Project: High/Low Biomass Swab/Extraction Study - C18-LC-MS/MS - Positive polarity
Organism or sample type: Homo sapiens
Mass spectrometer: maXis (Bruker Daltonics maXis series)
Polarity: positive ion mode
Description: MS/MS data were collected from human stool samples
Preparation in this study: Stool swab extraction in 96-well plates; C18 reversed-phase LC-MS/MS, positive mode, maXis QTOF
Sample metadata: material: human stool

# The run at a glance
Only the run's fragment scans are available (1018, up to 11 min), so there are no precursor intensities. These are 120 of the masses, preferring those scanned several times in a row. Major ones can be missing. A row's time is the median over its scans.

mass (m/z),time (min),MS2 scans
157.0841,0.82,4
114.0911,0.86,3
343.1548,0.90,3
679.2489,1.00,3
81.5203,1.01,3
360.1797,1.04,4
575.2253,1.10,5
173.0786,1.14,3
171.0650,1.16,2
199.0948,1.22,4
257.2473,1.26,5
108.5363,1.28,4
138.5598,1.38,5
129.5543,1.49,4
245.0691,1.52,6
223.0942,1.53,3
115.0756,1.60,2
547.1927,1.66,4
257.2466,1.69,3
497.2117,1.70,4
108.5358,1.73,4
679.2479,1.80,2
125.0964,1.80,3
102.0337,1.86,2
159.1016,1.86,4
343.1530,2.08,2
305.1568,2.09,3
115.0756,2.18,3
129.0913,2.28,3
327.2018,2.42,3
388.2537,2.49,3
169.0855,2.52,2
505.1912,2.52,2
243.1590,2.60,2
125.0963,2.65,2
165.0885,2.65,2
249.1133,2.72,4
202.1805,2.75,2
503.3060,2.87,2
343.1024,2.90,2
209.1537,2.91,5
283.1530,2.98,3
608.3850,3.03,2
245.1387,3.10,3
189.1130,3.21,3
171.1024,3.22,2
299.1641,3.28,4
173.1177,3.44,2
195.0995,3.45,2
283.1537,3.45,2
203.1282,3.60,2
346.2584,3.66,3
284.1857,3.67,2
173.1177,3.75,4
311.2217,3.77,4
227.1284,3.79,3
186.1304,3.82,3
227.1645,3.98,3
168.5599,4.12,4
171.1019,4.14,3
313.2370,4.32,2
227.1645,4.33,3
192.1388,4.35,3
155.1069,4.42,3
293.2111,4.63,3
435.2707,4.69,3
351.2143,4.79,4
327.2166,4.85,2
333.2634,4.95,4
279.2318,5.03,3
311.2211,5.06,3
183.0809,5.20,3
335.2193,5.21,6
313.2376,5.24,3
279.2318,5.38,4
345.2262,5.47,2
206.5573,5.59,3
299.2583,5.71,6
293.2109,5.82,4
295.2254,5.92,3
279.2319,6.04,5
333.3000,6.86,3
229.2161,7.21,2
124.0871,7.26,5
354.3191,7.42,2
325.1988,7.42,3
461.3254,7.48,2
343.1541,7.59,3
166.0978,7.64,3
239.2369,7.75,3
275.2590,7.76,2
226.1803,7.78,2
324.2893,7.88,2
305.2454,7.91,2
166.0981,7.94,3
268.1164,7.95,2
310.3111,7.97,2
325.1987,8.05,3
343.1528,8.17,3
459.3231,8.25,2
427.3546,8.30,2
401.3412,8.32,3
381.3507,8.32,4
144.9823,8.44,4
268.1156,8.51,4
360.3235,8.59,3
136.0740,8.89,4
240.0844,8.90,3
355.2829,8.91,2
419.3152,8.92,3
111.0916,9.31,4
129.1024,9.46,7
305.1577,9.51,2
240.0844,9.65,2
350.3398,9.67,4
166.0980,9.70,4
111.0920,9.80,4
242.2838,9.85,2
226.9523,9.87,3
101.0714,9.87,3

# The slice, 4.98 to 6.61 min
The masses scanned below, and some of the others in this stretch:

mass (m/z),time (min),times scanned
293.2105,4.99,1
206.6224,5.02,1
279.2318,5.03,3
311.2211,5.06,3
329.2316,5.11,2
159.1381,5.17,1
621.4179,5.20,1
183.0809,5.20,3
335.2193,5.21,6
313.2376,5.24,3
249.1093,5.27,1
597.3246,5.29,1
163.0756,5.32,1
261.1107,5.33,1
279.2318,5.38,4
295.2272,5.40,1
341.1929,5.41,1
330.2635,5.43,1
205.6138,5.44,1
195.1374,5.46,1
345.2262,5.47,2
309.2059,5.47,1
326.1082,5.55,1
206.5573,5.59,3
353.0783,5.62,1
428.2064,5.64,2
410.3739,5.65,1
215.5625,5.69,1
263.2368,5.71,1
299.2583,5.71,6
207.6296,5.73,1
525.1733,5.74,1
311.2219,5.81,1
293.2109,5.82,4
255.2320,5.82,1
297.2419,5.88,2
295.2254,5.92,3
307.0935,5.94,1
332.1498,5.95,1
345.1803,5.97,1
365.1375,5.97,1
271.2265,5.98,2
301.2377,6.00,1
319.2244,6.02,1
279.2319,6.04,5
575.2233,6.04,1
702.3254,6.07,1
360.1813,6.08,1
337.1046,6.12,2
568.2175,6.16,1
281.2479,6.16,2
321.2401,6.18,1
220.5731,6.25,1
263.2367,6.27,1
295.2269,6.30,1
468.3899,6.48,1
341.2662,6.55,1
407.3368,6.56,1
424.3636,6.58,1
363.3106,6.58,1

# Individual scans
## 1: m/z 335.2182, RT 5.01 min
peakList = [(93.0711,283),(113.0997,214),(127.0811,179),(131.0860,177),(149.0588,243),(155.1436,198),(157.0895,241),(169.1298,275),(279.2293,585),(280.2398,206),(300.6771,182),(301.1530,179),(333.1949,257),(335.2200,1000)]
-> Tentative composition C18H32NaO4+. This ion alone may not settle the call.

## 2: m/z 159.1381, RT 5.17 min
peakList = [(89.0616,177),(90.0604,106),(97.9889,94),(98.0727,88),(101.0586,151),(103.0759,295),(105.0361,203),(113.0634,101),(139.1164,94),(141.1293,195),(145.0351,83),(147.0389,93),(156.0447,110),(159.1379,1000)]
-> C9H19O2+; most likely C9H18O2 as [M+H]+. No structure assigned.

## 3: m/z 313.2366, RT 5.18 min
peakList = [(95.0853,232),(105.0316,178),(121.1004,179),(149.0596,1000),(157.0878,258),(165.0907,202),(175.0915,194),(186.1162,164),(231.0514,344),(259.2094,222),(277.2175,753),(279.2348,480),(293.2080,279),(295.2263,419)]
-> Tentative composition C18H33O4+. Some main peaks are unassigned, so the spectrum may be mixed.

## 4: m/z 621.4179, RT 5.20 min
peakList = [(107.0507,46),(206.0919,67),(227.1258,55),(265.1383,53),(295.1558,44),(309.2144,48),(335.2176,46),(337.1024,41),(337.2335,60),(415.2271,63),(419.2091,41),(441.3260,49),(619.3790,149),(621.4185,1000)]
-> Tentative composition C30H62NaO11+. This ion alone may not settle the call.

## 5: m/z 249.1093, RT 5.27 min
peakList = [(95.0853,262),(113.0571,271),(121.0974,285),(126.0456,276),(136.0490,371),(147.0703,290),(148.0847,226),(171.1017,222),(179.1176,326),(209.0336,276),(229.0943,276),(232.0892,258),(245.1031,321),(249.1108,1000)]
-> Tentative composition C12H18NaO4+. A better scan would help confirm this.

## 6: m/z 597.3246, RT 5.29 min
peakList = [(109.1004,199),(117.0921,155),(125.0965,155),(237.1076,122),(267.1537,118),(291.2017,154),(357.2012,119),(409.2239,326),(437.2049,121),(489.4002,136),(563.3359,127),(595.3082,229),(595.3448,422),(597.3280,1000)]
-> Tentative composition C29H50NaO11+. This ion alone may not settle the call.

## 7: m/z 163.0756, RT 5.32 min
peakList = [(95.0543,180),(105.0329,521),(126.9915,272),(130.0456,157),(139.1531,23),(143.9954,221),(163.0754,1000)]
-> Tentative composition C10H11O2+.

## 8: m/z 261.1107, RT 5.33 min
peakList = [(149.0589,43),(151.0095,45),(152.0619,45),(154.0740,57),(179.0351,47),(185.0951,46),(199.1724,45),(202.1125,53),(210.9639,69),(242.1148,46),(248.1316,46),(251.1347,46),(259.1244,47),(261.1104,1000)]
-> Tentative composition C13H18NaO4+. This ion alone may not settle the call.

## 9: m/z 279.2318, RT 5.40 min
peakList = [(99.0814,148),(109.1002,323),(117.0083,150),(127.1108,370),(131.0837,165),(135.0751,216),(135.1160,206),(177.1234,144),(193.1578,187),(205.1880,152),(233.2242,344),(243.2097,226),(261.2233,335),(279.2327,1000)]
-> The ion is C18H31O2+.

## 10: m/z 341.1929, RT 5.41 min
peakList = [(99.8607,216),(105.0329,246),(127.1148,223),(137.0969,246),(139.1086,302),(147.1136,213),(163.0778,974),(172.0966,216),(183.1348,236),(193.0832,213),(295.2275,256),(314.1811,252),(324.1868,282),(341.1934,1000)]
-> Losses from the precursor: HCN to 314.1811. No confident formula. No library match.

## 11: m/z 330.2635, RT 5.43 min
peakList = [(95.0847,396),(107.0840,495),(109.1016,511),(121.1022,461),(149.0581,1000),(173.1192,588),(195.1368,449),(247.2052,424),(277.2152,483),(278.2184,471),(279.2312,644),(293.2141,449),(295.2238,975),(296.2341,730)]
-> Tentative composition C18H36NO4+.

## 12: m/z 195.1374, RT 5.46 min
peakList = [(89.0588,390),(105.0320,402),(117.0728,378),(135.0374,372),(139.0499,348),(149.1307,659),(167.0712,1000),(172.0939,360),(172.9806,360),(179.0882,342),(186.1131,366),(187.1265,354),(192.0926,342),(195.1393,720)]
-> The ion is C12H19O2+. A better scan would help confirm this. Some main peaks are unassigned, so the spectrum may be mixed.

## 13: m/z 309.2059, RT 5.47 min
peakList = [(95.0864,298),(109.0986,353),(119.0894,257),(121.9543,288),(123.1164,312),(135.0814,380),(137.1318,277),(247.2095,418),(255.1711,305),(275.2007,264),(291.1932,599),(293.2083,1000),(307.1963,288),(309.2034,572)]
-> Tentative composition C18H29O4+. Some main peaks are unassigned, so the spectrum may be mixed.

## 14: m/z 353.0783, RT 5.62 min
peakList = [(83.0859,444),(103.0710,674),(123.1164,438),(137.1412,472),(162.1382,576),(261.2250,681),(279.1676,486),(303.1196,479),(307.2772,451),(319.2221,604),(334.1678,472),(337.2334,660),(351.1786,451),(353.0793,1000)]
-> Tentative composition C18H18KO5+. This ion alone may not settle the call. Some main peaks are unassigned, so the spectrum may be mixed.

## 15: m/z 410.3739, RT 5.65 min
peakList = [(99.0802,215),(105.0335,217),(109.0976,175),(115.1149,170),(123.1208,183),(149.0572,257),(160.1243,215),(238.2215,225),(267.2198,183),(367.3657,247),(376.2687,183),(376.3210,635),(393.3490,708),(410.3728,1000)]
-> Losses from the precursor: NH3 to 393.3490, HNCO to 367.3657. No confident formula. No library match.

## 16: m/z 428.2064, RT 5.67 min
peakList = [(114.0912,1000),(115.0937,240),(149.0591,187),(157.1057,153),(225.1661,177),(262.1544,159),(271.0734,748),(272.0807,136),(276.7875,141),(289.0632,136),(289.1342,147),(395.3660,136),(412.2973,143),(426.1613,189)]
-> No confident formula. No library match.

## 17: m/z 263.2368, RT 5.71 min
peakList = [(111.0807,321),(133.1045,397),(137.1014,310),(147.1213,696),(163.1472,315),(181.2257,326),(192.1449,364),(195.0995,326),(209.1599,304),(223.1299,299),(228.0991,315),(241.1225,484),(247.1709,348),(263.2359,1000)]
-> Tentative composition C18H31O+. A better scan would help confirm this. Some main peaks are unassigned, so the spectrum may be mixed.

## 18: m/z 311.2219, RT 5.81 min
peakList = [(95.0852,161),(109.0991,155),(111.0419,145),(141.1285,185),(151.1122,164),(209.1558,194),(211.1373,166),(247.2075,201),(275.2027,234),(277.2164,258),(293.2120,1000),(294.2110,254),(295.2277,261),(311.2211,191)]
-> The ion is C18H31O4+.

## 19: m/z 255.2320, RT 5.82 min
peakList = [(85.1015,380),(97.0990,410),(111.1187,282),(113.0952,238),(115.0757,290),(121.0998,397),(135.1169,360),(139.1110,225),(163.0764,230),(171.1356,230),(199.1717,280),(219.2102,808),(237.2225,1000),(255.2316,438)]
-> The ion is C16H31O2+.

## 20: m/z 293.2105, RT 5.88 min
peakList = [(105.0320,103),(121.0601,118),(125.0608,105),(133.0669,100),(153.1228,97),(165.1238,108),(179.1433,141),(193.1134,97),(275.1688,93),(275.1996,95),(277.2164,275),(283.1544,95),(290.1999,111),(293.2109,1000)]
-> Tentative composition C18H29O3+. A better scan would help confirm this.

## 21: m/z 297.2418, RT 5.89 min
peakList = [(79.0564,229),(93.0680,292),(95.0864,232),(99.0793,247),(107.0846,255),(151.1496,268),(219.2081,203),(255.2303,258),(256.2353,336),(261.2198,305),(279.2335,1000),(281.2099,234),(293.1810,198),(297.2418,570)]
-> Tentative composition C18H33O3+. Some main peaks are unassigned, so the spectrum may be mixed.

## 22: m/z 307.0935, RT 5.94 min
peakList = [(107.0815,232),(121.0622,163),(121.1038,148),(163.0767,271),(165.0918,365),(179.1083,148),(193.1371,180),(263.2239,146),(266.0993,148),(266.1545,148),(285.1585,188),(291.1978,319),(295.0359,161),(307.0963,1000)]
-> Tentative composition C17H16NaO4+. A better scan would help confirm this. Some main peaks are unassigned, so the spectrum may be mixed.

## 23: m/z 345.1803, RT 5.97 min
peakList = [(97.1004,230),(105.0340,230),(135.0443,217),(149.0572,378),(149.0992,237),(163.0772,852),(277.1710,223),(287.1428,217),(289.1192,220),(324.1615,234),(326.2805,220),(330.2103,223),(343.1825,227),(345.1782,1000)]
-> Tentative composition C15H31NaO5P+. This ion alone may not settle the call. Some main peaks are unassigned, so the spectrum may be mixed.

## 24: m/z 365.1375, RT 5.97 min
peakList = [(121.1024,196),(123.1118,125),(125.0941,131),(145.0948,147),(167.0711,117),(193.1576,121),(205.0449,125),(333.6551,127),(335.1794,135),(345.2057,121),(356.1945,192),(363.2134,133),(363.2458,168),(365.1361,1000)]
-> Tentative composition C20H22NaO5+. This ion alone may not settle the call.

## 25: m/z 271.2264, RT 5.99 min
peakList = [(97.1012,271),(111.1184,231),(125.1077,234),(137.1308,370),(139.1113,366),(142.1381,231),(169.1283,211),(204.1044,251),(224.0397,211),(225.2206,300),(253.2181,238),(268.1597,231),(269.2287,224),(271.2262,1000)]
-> Tentative composition C16H31O3+. Some main peaks are unassigned, so the spectrum may be mixed.

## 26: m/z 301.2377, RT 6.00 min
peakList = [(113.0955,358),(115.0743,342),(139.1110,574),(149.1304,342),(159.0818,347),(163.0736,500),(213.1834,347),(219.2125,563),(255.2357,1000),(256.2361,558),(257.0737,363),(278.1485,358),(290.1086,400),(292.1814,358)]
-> Tentative composition C17H33O4+. Some main peaks are unassigned, so the spectrum may be mixed.

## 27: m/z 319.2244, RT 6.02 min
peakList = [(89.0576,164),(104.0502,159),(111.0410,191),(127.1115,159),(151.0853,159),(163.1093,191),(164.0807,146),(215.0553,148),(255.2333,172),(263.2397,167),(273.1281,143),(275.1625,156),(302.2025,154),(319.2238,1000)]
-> Tentative composition C18H32NaO3+. This ion alone may not settle the call. Some main peaks are unassigned, so the spectrum may be mixed.

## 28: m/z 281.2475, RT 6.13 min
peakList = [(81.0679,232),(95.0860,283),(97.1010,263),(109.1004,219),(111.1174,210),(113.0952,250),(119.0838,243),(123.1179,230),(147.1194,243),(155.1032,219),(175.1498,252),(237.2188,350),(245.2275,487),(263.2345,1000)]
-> The ion is C18H33O2+. Some main peaks are unassigned, so the spectrum may be mixed.

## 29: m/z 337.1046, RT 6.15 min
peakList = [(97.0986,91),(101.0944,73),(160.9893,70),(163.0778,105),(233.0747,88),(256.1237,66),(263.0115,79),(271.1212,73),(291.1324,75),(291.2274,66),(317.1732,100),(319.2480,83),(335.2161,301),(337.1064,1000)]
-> Tentative composition C18H18NaO5+. This ion alone may not settle the call.

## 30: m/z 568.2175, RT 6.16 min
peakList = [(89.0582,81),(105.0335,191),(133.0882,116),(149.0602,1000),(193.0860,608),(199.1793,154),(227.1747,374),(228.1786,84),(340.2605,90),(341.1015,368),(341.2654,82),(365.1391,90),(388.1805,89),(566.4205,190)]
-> Tentative composition C30H34NO10+. This ion alone may not settle the call. (p = 0.89).
Peak assignments: 105.0335 C7H5O+; 149.0602 C9H9O2+; 193.0860 C11H13O3+; 341.1015 C19H17O6+; 365.1391 C22H21O5+

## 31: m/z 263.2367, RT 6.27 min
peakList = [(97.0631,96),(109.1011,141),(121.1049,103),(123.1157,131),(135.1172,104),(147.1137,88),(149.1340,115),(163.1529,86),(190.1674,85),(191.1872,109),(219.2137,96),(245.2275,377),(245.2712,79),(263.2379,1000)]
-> The ion is C18H31O+.

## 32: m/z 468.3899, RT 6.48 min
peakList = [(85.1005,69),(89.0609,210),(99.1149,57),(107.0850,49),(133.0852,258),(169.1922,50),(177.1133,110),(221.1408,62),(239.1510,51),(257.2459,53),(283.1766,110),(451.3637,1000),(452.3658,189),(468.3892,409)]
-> Tentatively Hexaethylene glycol monododecyl ether, CCCCCCCCCCCCOCCOCCOCCOCCOCCOCCO or a related isomer (C24H50O7, [M+NH4]+). (p = 0.66). Likely class: Organooxygen compounds.
Peak assignments: 85.1005 C6H13+; 107.0850 C8H11+; 239.1510 C10H23O6+; 257.2459 C16H33O2+; 283.1766 C12H27O7+ (loss of C12H27N); 451.3637 C24H51O7+ (loss of NH3); 468.3892 precursor

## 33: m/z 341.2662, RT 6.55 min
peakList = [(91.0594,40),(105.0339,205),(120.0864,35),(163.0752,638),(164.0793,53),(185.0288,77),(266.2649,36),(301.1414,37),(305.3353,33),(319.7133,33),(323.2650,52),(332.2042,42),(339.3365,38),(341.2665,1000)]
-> Ranked ion formulas (unconfirmed): C20H37O4+ 0.14. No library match.

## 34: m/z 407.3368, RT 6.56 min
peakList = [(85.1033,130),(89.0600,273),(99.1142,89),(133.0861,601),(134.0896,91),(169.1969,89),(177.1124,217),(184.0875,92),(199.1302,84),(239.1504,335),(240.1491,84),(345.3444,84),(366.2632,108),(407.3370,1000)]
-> Tentatively Laureth-5, CCCCCCCCCCCCOCCOCCOCCOCCOCCO or a related isomer (C22H46O6, [M+H]+).

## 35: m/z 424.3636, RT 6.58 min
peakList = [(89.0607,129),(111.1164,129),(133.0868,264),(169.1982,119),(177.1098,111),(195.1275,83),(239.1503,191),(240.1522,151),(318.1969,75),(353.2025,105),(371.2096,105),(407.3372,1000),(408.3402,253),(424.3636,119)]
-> Appears at about the same time as scan 34, and the two masses fit one molecule, C22H46O6, as [M+H]+ there and [M+NH4]+ here. [M+NH4]+ of C22H46O6; probably Laureth-5, CCCCCCCCCCCCOCCOCCOCCOCCOCCO or a near isomer. (p = 0.83).
Peak assignments: 111.1164 C8H15+; 239.1503 C10H23O6+ (loss of C12H27N); 407.3372 C22H47O6+ (loss of NH3); 424.3636 precursor

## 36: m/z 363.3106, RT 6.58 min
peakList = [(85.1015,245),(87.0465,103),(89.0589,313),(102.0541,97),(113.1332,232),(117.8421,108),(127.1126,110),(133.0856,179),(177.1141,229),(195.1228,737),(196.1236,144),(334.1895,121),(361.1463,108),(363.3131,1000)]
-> Tentatively 3,6,9,12-Tetraoxatetracosan-1-ol, CCCCCCCCCCCCOCCOCCOCCOCCO or a related isomer (C20H42O5, [M+H]+).

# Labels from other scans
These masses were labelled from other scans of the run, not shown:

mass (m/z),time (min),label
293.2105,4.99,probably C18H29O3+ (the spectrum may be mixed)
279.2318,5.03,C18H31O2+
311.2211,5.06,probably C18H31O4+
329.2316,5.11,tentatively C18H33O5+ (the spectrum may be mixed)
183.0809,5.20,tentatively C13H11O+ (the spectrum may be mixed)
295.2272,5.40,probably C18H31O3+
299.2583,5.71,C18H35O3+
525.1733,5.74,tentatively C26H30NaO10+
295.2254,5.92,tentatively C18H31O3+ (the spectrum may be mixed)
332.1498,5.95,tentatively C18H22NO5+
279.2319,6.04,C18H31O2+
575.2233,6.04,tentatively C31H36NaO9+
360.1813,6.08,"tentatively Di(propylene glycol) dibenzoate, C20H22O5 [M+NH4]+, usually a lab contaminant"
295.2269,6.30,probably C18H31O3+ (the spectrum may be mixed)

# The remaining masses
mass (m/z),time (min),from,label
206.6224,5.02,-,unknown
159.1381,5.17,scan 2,probably C9H18O2 [M+H]+
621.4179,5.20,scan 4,tentatively C30H62NaO11+
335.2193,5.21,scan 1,tentatively C18H32NaO4+
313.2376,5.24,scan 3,tentatively C18H33O4+ (the spectrum may be mixed)
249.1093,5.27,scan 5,tentatively C12H18NaO4+
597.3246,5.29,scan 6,tentatively C29H50NaO11+
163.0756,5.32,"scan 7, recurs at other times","tentatively C10H11O2+ (perhaps background, or a peak's tail)"
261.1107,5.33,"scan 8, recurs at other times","tentatively C13H18NaO4+ (perhaps background, or a peak's tail)"
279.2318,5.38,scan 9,probably C18H31O2+
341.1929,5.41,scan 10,unknown
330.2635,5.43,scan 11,tentatively C18H36NO4+
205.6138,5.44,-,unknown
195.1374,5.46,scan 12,probably C12H19O2+ (the spectrum may be mixed)
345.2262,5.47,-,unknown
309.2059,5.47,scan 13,tentatively C18H29O4+ (the spectrum may be mixed)
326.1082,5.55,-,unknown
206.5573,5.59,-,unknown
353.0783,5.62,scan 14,tentatively C18H18KO5+ (the spectrum may be mixed)
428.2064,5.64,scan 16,unknown
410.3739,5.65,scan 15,unknown
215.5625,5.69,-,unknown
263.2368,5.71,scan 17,tentatively C18H31O+ (the spectrum may be mixed)
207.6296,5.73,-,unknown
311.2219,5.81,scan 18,probably C18H31O4+
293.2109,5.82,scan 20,tentatively C18H29O3+
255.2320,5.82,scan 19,probably C16H31O2+
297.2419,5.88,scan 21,tentatively C18H33O3+ (the spectrum may be mixed)
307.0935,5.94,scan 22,tentatively C17H16NaO4+ (the spectrum may be mixed)
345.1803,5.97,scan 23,tentatively C15H31NaO5P+ (the spectrum may be mixed)
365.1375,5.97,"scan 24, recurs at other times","tentatively C20H22NaO5+ (perhaps background, or a peak's tail)"
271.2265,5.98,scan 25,tentatively C16H31O3+ (the spectrum may be mixed)
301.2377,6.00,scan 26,tentatively C17H33O4+ (the spectrum may be mixed)
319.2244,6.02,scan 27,tentatively C18H32NaO3+ (the spectrum may be mixed)
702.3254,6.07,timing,"probably [2M+NH4]+ of the molecule that gives 360.1813 (tentatively Di(propylene glycol) dibenzoate), usually a lab contaminant"
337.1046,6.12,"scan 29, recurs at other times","tentatively C18H18NaO5+ (perhaps background, or a peak's tail)"
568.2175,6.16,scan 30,tentatively C30H34NO10+
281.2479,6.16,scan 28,probably C18H33O2+ (the spectrum may be mixed)
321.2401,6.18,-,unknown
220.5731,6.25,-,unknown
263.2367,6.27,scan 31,probably C18H31O+
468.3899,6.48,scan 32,"tentatively Hexaethylene glycol monododecyl ether or an isomer, C24H50O7 [M+NH4]+, usually a lab contaminant"
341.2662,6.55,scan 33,unknown
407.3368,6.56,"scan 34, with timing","probably [M+H]+ of the molecule that gives 424.3636 (likely Laureth-5 or an isomer), usually a lab contaminant"
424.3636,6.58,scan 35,"likely Laureth-5 or an isomer, C22H46O6 [M+NH4]+, usually a lab contaminant"
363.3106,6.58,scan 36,"tentatively 3,6,9,12-Tetraoxatetracosan-1-ol or an isomer, C20H42O5 [M+H]+, usually a lab contaminant"

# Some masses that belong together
- At 6.08 min, 2 masses probably come from one molecule, tentatively Di(propylene glycol) dibenzoate (C20H22O5), usually a lab contaminant: 360.1813 [M+NH4]+ and 702.3254 [2M+NH4]+.
- At 6.58 min, 2 masses probably come from one molecule, likely Laureth-5 or an isomer (C22H46O6), usually a lab contaminant: 424.3636 [M+NH4]+ and 407.3368 [M+H]+.